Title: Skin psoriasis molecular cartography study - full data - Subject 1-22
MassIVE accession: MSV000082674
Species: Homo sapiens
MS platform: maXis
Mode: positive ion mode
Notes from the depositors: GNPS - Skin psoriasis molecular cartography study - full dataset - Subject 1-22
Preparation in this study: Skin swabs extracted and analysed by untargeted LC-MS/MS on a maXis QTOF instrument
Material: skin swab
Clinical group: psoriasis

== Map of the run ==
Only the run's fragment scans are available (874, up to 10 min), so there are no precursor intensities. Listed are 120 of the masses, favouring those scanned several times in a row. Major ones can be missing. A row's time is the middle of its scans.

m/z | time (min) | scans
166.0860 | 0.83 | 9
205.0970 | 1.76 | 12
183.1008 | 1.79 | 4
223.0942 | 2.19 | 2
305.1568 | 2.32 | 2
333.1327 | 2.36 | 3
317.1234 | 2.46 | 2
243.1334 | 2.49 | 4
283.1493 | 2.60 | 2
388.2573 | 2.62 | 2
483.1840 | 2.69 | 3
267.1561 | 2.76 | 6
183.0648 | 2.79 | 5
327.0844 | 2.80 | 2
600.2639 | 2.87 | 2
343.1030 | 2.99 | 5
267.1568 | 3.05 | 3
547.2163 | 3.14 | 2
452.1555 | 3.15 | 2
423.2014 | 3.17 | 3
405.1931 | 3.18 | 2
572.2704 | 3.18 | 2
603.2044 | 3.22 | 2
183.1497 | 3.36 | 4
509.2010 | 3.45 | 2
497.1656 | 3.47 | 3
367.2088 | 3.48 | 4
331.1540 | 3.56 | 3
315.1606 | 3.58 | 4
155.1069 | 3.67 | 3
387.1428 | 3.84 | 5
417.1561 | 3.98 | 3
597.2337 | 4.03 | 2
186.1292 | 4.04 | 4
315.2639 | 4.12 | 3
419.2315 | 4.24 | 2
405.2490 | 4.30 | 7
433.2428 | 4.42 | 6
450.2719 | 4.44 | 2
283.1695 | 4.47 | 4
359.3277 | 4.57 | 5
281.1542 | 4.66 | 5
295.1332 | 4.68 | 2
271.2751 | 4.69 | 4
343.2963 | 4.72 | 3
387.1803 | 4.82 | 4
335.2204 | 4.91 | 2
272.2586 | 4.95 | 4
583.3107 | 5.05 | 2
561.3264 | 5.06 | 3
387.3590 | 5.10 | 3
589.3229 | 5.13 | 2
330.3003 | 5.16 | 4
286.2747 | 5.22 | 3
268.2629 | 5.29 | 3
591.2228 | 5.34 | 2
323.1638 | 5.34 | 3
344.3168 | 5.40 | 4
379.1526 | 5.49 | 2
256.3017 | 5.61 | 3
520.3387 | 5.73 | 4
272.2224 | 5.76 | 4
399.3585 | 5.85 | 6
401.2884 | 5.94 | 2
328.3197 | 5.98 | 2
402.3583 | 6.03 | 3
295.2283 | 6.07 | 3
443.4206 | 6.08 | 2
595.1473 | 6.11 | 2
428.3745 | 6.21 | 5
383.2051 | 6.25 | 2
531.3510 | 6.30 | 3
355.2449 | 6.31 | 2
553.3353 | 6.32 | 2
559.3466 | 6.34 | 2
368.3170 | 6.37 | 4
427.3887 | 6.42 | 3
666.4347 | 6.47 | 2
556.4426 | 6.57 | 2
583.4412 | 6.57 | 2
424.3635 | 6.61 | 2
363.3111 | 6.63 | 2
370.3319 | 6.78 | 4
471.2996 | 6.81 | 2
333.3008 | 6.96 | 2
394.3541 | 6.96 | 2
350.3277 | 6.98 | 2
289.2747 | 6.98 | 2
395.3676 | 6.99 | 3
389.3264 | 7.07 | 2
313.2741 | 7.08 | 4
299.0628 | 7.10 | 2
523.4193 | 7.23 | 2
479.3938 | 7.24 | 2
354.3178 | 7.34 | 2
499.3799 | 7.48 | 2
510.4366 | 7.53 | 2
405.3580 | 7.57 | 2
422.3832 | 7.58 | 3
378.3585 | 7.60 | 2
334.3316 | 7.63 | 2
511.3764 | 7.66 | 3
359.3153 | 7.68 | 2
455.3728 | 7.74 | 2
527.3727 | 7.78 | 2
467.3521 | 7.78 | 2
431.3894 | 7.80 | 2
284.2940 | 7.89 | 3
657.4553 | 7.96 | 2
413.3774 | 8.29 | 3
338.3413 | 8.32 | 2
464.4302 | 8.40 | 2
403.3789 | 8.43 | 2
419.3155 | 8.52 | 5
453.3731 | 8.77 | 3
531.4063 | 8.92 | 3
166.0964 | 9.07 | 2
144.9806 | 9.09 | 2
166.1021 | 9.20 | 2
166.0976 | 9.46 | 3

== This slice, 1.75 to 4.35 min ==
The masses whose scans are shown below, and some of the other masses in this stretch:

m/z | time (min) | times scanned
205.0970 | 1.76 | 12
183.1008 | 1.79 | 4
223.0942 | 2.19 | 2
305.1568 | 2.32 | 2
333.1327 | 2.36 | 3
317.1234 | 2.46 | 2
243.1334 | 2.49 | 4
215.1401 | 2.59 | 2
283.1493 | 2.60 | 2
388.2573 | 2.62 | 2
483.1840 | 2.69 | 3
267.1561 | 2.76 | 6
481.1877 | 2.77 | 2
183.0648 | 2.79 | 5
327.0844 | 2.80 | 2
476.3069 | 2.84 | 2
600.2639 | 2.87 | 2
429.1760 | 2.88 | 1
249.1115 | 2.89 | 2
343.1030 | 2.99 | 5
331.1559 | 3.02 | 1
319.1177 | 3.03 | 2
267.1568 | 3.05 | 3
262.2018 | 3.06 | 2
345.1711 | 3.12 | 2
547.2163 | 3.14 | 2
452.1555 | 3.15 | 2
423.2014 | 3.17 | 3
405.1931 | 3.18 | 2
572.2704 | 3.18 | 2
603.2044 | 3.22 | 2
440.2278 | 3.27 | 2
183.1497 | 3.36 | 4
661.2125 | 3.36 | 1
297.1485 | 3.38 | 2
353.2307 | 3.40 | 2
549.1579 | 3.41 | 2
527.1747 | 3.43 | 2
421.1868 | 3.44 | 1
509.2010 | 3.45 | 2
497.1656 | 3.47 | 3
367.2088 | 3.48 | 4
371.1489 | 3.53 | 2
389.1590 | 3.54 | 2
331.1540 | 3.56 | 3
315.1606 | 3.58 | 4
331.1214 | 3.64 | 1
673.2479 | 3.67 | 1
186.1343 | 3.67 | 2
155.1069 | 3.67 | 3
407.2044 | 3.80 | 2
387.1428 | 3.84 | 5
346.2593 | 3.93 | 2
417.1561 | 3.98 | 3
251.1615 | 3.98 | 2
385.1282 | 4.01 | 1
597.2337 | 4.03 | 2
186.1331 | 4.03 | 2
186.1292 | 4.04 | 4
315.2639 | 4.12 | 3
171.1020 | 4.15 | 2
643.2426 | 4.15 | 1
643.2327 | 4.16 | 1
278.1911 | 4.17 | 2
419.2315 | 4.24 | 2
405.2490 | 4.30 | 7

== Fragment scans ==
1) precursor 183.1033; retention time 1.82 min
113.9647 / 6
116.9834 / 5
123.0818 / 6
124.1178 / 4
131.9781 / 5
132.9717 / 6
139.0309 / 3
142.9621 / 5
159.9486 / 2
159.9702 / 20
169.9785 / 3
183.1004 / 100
Reads as inorganic or metal-containing ion. This scan alone may not settle the call.

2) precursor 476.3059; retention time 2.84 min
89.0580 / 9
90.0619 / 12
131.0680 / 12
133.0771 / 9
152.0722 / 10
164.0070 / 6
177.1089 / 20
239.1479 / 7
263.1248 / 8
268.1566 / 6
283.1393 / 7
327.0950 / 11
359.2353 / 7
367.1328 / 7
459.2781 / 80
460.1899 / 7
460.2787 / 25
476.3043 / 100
Best ion formula, uncertain: C20H46NO11+. This scan alone may not settle the call.

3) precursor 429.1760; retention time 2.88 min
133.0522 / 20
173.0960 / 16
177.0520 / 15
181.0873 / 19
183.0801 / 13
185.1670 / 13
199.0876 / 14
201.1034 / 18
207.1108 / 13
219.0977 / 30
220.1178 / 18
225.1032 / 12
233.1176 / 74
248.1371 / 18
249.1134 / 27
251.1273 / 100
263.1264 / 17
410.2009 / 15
Mass differences fit C6H12O6 to 249.1134. Ranked ion formulas (unconfirmed): C21H25N4O6+, score 0.15.

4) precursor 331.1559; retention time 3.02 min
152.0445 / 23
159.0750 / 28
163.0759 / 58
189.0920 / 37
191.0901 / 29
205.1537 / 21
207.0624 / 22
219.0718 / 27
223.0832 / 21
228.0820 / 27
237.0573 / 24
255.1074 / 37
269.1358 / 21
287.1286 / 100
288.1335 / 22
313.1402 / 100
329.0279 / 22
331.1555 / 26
Composition C19H23O5+; not identified further. This scan alone may not settle the call. Much of the strong signal is not assigned to this ion.

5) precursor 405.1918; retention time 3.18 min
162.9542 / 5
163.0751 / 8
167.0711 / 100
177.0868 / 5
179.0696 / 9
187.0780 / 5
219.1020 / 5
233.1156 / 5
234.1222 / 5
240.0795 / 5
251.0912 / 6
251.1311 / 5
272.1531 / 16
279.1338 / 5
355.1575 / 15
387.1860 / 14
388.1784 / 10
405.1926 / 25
C22H29O7+; most likely C22H28O7 as [M+H]+. No structure assigned.
Peak formulas, by exact mass:
- m/z 405.1926 C22H29O7+ precursor
- m/z 251.0912 C13H15O5+
- m/z 233.1156 C14H17O3+
- m/z 219.1020 C13H15O3+
- m/z 179.0696 C10H11O3+
- m/z 167.0711 C9H11O3+
- m/z 163.0751 C10H11O2+

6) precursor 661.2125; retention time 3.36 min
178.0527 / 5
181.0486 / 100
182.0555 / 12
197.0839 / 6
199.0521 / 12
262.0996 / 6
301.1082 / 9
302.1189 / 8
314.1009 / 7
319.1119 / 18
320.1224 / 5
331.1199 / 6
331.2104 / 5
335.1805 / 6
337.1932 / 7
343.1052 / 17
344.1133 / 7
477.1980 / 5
Best ion formula, uncertain: C32H37O15+.
Peak formulas, by exact mass:
- m/z 337.1932 C26H25+
- m/z 335.1805 C26H23+
- m/z 331.1199 C18H19O6+
- m/z 319.1119 C24H15O+
- m/z 301.1082 C17H17O5+
- m/z 181.0486 C9H9O4+

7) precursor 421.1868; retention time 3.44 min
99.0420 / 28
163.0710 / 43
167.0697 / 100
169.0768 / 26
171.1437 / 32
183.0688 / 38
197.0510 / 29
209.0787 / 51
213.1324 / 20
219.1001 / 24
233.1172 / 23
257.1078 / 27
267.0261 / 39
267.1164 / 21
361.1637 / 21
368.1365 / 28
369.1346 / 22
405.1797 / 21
Mass differences fit C2H4O2 to 361.1637.

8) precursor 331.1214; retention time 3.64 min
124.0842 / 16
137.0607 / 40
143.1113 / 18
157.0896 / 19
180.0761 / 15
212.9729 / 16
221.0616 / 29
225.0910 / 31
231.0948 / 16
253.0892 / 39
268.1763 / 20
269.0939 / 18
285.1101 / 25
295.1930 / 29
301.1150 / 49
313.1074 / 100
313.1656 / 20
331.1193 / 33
Small ions: 137.0607 C8H9O2+.

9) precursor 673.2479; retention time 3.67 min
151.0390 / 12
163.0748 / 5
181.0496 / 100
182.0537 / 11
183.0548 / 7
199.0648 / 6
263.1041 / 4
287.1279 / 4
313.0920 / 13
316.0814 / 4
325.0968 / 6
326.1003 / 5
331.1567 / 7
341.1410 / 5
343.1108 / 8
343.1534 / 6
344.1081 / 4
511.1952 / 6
C34H41O14+; most likely C34H40O14 as [M+H]+. No structure assigned. Likely class: Tannins. This scan alone may not settle the call.
Peak formulas, by exact mass:
- m/z 511.1952 C28H31O9+
- m/z 343.1534 C20H23O5+
- m/z 343.1108 C26H15O+
- m/z 313.0920 C14H17O8+
- m/z 181.0496 C9H9O4+
- m/z 163.0748 C10H11O2+
- m/z 151.0390 C8H7O3+

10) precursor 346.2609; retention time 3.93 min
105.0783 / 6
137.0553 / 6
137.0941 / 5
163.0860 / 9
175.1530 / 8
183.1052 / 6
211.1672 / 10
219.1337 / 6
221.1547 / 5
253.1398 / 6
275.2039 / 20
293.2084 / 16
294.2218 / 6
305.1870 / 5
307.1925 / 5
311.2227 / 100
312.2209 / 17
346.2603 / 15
Best ion formula, uncertain: C18H36NO5+. This scan alone may not settle the call.
Peak formulas, by exact mass:
- m/z 346.2603 C18H36NO5+ precursor
- m/z 311.2227 C18H31O4+ (H2O + NH3 lost)

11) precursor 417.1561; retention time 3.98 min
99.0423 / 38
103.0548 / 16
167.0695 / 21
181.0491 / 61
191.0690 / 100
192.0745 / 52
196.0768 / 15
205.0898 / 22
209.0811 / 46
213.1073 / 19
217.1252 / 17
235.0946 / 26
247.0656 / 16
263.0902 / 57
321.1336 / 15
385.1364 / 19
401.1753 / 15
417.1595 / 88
Small ions: 103.0548 C8H7+.

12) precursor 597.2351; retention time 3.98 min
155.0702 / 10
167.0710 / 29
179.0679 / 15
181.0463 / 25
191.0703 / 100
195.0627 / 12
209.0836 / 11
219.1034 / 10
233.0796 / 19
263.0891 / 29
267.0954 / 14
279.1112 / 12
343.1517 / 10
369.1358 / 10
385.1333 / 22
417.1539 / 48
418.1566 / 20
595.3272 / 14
Composition C32H37O11+; not identified further. This scan alone may not settle the call.
Peak formulas, by exact mass:
- m/z 417.1539 C22H25O8+
- m/z 369.1358 C21H21O6+
- m/z 343.1517 C20H23O5+
- m/z 263.0891 C14H15O5+
- m/z 233.0796 C13H13O4+
- m/z 191.0703 C11H11O3+
- m/z 167.0710 C9H11O3+
- m/z 155.0702 C8H11O3+

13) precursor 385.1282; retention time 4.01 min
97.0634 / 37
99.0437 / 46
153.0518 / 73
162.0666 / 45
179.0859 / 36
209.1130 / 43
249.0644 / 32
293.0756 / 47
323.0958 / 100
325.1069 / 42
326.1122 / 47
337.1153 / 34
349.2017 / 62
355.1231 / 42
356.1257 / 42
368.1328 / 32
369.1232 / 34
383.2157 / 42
Best ion formula, uncertain: C21H21O7+. This scan alone may not settle the call. Much of the strong signal is not assigned to this ion.

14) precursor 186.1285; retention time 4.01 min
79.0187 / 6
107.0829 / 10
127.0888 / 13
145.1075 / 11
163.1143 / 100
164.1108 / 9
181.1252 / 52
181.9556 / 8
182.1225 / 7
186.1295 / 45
Not annotated.

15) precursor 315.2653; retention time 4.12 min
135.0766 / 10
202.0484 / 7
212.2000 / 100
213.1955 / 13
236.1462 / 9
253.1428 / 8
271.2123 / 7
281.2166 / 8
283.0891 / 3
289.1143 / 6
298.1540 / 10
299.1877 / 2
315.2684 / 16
Best ion formula, uncertain: C17H35N2O3+. This scan alone may not settle the call.
Peak formulas, by exact mass:
- m/z 213.1955 C12H25N2O+
- m/z 212.2000 C13H26NO+
- m/z 135.0766 C4H11N2O3+

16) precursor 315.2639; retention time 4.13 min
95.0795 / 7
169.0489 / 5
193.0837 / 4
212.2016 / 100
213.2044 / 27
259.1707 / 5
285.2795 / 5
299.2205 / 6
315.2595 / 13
Best ion formula, uncertain: C17H35N2O3+.
Possible structures (probability):
- carboxymethyl-[3-(decanoylamino)propyl]-dimethylazanium, CCCCCCCCCC(=O)NCCC[N+](C)(C)CC(=O)O as [M]+ 0.13
- 2-[3-(decanoylamino)propyl-dimethylazaniumyl]acetate, CCCCCCCCCC(=O)NCCC[N+](C)(C)CC(=O)[O-] as [M+H]+ 0.04
- none of these 0.83
Peak formulas, by exact mass:
- m/z 212.2016 C13H26NO+

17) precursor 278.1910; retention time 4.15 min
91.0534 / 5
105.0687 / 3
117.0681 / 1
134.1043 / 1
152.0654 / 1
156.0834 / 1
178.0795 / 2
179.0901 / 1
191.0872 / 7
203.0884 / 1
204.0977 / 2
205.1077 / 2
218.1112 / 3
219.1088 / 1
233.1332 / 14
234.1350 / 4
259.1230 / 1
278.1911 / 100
Composition C20H24N+; not identified further. This scan alone may not settle the call.
Peak formulas, by exact mass:
- m/z 278.1911 C20H24N+ precursor
- m/z 233.1332 C18H17+ (C2H7N lost)
- m/z 105.0687 C8H9+
- m/z 91.0534 C7H7+

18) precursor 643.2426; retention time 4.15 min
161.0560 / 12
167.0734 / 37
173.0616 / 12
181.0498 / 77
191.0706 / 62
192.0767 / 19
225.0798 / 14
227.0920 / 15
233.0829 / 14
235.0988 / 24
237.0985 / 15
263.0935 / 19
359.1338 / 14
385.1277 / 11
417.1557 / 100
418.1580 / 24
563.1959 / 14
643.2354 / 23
C33H39O13+; most likely C33H38O13 as [M+H]+. No structure assigned. This scan alone may not settle the call.
Peak formulas, by exact mass:
- m/z 643.2354 C33H39O13+ precursor
- m/z 417.1557 C22H25O8+
- m/z 385.1277 C21H21O7+
- m/z 359.1338 C16H23O9+
- m/z 237.0985 C9H17O7+
- m/z 227.0920 C11H15O5+
- m/z 191.0706 C11H11O3+
- m/z 181.0498 C9H9O4+

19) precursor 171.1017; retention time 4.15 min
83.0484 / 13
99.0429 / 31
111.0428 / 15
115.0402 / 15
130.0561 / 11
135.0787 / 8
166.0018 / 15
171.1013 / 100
Composition C9H15O3+; not identified further. This scan alone may not settle the call.
Possible structures for C9H14O3 [M+H]+ (probability):
- Aspilactonol A, CC(O)CCC1=CC(C)OC1=O 0.04
- 5-[(1R)-1-hydroxybutyl]-3-methylideneoxolan-2-one, C=C1CC(C(O)CCC)OC1=O 0.03
- 2-butyl-4-hydroxy-5-methyl-3(2H)-furanone, CCCCC1OC(C)=C(O)C1=O 0.03
- none of these 0.90
Peak formulas, by exact mass:
- m/z 171.1013 C9H15O3+ precursor
- m/z 111.0428 C6H7O2+ (C3H8O lost)
- m/z 99.0429 C5H7O2+ (C4H8O lost)
- m/z 83.0484 C5H7O+ (C4H8O2 lost)

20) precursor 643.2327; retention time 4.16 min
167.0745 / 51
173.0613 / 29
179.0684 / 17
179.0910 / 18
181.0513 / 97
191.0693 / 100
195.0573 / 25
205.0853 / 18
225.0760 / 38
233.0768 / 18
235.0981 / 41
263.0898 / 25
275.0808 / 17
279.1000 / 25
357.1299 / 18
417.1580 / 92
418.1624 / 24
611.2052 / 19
C33H39O13+; most likely C33H38O13 as [M+H]+. No structure assigned. This scan alone may not settle the call.
Peak formulas, by exact mass:
- m/z 417.1580 C15H29O13+
- m/z 279.1000 C18H15O3+
- m/z 263.0898 C14H15O5+
- m/z 235.0981 C13H15O4+
- m/z 225.0760 C11H13O5+
- m/z 205.0853 C12H13O3+
- m/z 191.0693 C11H11O3+
- m/z 179.0910 C7H15O5+

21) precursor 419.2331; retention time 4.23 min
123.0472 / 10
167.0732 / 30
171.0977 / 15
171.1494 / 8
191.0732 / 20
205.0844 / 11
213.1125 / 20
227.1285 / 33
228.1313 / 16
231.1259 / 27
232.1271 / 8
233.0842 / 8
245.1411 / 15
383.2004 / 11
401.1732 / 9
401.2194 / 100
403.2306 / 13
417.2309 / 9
Best ion formula, uncertain: C26H31N2O3+.
Peak formulas, by exact mass:
- m/z 401.2194 C26H29N2O2+ (H2O lost)
- m/z 245.1411 C15H19NO2+•
- m/z 231.1259 C14H17NO2+•
- m/z 227.1285 C15H17NO+•
- m/z 205.0844 C12H13O3+
- m/z 191.0732 C14H9N+•
- m/z 171.1494 C9H19N2O+
- m/z 167.0732 C12H9N+•

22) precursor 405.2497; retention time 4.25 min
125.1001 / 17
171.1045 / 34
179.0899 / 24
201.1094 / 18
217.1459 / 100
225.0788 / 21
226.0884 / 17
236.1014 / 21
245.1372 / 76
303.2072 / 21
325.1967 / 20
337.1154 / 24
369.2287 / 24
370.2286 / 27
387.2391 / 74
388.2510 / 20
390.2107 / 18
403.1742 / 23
Composition C20H37O8+; not identified further. This scan alone may not settle the call. Much of the strong signal is not assigned to this ion.

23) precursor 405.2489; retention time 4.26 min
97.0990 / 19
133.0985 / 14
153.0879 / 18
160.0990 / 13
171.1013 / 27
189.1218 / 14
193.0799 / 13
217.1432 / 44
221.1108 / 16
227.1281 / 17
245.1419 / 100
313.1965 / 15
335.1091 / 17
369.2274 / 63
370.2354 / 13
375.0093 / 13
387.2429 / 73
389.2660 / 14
Composition C20H37O8+; not identified further. This scan alone may not settle the call. Much of the strong signal is not assigned to this ion.

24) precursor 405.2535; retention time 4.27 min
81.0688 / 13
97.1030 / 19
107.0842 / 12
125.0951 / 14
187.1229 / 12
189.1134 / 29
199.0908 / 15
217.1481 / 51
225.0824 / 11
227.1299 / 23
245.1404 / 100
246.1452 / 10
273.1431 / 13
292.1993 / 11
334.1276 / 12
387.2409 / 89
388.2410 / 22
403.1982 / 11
Best ion formula, uncertain: C26H33N2O2+.
Peak formulas, by exact mass:
- m/z 387.2409 C26H31N2O+ (H2O lost)
- m/z 245.1404 C15H19NO2+•
- m/z 227.1299 C15H17NO+•
- m/z 189.1134 C12H15NO+•
- m/z 187.1229 C12H15N2+
- m/z 125.0951 C8H13O+
- m/z 107.0842 C8H11+
- m/z 81.0688 C6H9+

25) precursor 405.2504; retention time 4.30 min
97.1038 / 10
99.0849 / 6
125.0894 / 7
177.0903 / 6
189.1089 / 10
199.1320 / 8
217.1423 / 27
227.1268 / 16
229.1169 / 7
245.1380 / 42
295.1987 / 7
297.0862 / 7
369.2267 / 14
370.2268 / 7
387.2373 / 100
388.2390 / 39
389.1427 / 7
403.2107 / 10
Best ion formula, uncertain: C20H37O8+.
Peak formulas, by exact mass:
- m/z 387.2373 C20H35O7+ (H2O lost)
- m/z 369.2267 C20H33O6+ (2 H2O lost)
- m/z 245.1380 C12H21O5+
- m/z 227.1268 C12H19O4+
- m/z 217.1423 C11H21O4+
- m/z 199.1320 C11H19O3+
- m/z 177.0903 C11H13O2+

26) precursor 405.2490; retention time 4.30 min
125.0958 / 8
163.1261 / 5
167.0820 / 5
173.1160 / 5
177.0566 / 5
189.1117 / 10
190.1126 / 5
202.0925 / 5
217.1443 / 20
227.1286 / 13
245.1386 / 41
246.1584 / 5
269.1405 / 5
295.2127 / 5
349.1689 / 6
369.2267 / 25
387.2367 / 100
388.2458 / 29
Best ion formula, uncertain: C20H37O8+.
Peak formulas, by exact mass:
- m/z 387.2367 C20H35O7+ (H2O lost)
- m/z 369.2267 C20H33O6+ (2 H2O lost)
- m/z 295.2127 C14H31O6+
- m/z 245.1386 C12H21O5+
- m/z 227.1286 C12H19O4+
- m/z 217.1443 C11H21O4+
- m/z 189.1117 C9H17O4+
- m/z 173.1160 C9H17O3+
- m/z 125.0958 C8H13O+

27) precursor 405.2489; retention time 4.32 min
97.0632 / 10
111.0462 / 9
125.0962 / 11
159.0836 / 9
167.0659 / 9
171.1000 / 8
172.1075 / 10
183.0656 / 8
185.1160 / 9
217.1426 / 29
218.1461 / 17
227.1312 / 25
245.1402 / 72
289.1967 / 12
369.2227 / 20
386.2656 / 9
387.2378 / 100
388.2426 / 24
Composition C20H37O8+; not identified further. This scan alone may not settle the call.

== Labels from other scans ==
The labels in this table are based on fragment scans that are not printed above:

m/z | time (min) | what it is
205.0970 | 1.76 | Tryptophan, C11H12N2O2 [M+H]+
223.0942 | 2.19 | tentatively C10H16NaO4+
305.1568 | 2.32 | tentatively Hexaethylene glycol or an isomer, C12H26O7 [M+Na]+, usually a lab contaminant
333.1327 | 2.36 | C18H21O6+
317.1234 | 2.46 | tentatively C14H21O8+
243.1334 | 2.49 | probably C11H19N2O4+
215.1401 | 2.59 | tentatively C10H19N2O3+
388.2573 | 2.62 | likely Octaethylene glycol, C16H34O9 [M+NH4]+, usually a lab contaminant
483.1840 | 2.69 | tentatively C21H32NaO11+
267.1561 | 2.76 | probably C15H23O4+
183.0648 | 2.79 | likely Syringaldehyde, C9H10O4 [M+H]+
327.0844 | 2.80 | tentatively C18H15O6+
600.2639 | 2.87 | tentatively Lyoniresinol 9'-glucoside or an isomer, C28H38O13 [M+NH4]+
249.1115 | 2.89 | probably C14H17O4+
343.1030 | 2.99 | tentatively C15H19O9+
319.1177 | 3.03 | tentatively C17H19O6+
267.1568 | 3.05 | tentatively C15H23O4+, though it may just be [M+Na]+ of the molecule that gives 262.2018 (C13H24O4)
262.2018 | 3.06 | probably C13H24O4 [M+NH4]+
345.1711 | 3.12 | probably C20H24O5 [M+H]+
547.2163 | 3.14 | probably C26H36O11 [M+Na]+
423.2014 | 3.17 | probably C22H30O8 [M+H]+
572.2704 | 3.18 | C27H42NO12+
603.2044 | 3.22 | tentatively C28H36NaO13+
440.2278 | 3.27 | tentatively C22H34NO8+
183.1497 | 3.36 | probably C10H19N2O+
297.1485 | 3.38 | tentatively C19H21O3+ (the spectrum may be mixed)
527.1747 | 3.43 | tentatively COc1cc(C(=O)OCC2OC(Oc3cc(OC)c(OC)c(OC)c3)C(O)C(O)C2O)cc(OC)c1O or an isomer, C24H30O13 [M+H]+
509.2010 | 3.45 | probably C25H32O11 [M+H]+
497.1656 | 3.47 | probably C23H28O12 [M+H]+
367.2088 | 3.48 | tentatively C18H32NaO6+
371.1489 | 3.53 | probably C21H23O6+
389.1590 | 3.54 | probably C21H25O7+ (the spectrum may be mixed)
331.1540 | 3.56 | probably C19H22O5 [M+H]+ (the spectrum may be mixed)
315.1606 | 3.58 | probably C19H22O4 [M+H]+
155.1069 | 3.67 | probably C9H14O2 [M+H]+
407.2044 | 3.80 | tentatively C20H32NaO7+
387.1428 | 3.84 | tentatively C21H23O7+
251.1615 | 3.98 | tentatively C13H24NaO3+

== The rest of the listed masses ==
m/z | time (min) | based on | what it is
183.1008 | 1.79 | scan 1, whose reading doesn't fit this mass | unassigned
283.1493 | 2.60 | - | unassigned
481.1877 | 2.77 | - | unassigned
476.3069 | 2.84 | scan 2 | tentatively C20H46NO11+
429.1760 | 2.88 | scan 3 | unassigned
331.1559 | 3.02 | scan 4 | probably C19H23O5+ (the spectrum may be mixed)
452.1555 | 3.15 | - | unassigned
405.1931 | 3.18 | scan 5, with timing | probably [M+H-H2O]+ of the molecule that gives 423.2014 (C22H30O8)
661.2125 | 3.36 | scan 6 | tentatively C32H37O15+
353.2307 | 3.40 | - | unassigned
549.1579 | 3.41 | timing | probably [M+Na]+ of the molecule that gives 527.1747 (C24H30O13)
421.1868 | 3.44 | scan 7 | unassigned
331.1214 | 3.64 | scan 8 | unassigned
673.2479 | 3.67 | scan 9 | probably C34H40O14 [M+H]+
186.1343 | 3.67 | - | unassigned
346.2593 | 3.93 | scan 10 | tentatively C18H36NO5+
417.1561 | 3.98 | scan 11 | unassigned
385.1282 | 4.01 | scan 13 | tentatively C21H21O7+ (the spectrum may be mixed)
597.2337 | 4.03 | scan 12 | probably C32H37O11+
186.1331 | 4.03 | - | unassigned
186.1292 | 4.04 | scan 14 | unassigned
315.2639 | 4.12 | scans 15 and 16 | tentatively C17H35N2O3+
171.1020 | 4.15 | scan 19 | probably C9H15O3+
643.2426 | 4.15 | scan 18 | probably C33H38O13 [M+H]+
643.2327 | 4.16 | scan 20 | probably C33H38O13 [M+H]+
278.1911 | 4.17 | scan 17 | probably C20H24N+
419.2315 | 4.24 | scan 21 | tentatively C26H31N2O3+
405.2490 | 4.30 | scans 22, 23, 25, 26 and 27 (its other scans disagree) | probably C20H37O8+ (the spectrum may be mixed)

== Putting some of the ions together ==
- At 3.17 min, 2 masses probably come from one molecule, C22H30O8: 423.2014 [M+H]+ and 405.1931 [M+H-H2O]+.
- At 3.43 min, 2 masses probably come from one molecule, tentatively COc1cc(C(=O)OCC2OC(Oc3cc(OC)c(OC)c(OC)c3)C(O)C(O)C2O)cc(OC)c1O or an isomer (C24H30O13): 527.1747 [M+H]+ and 549.1579 [M+Na]+.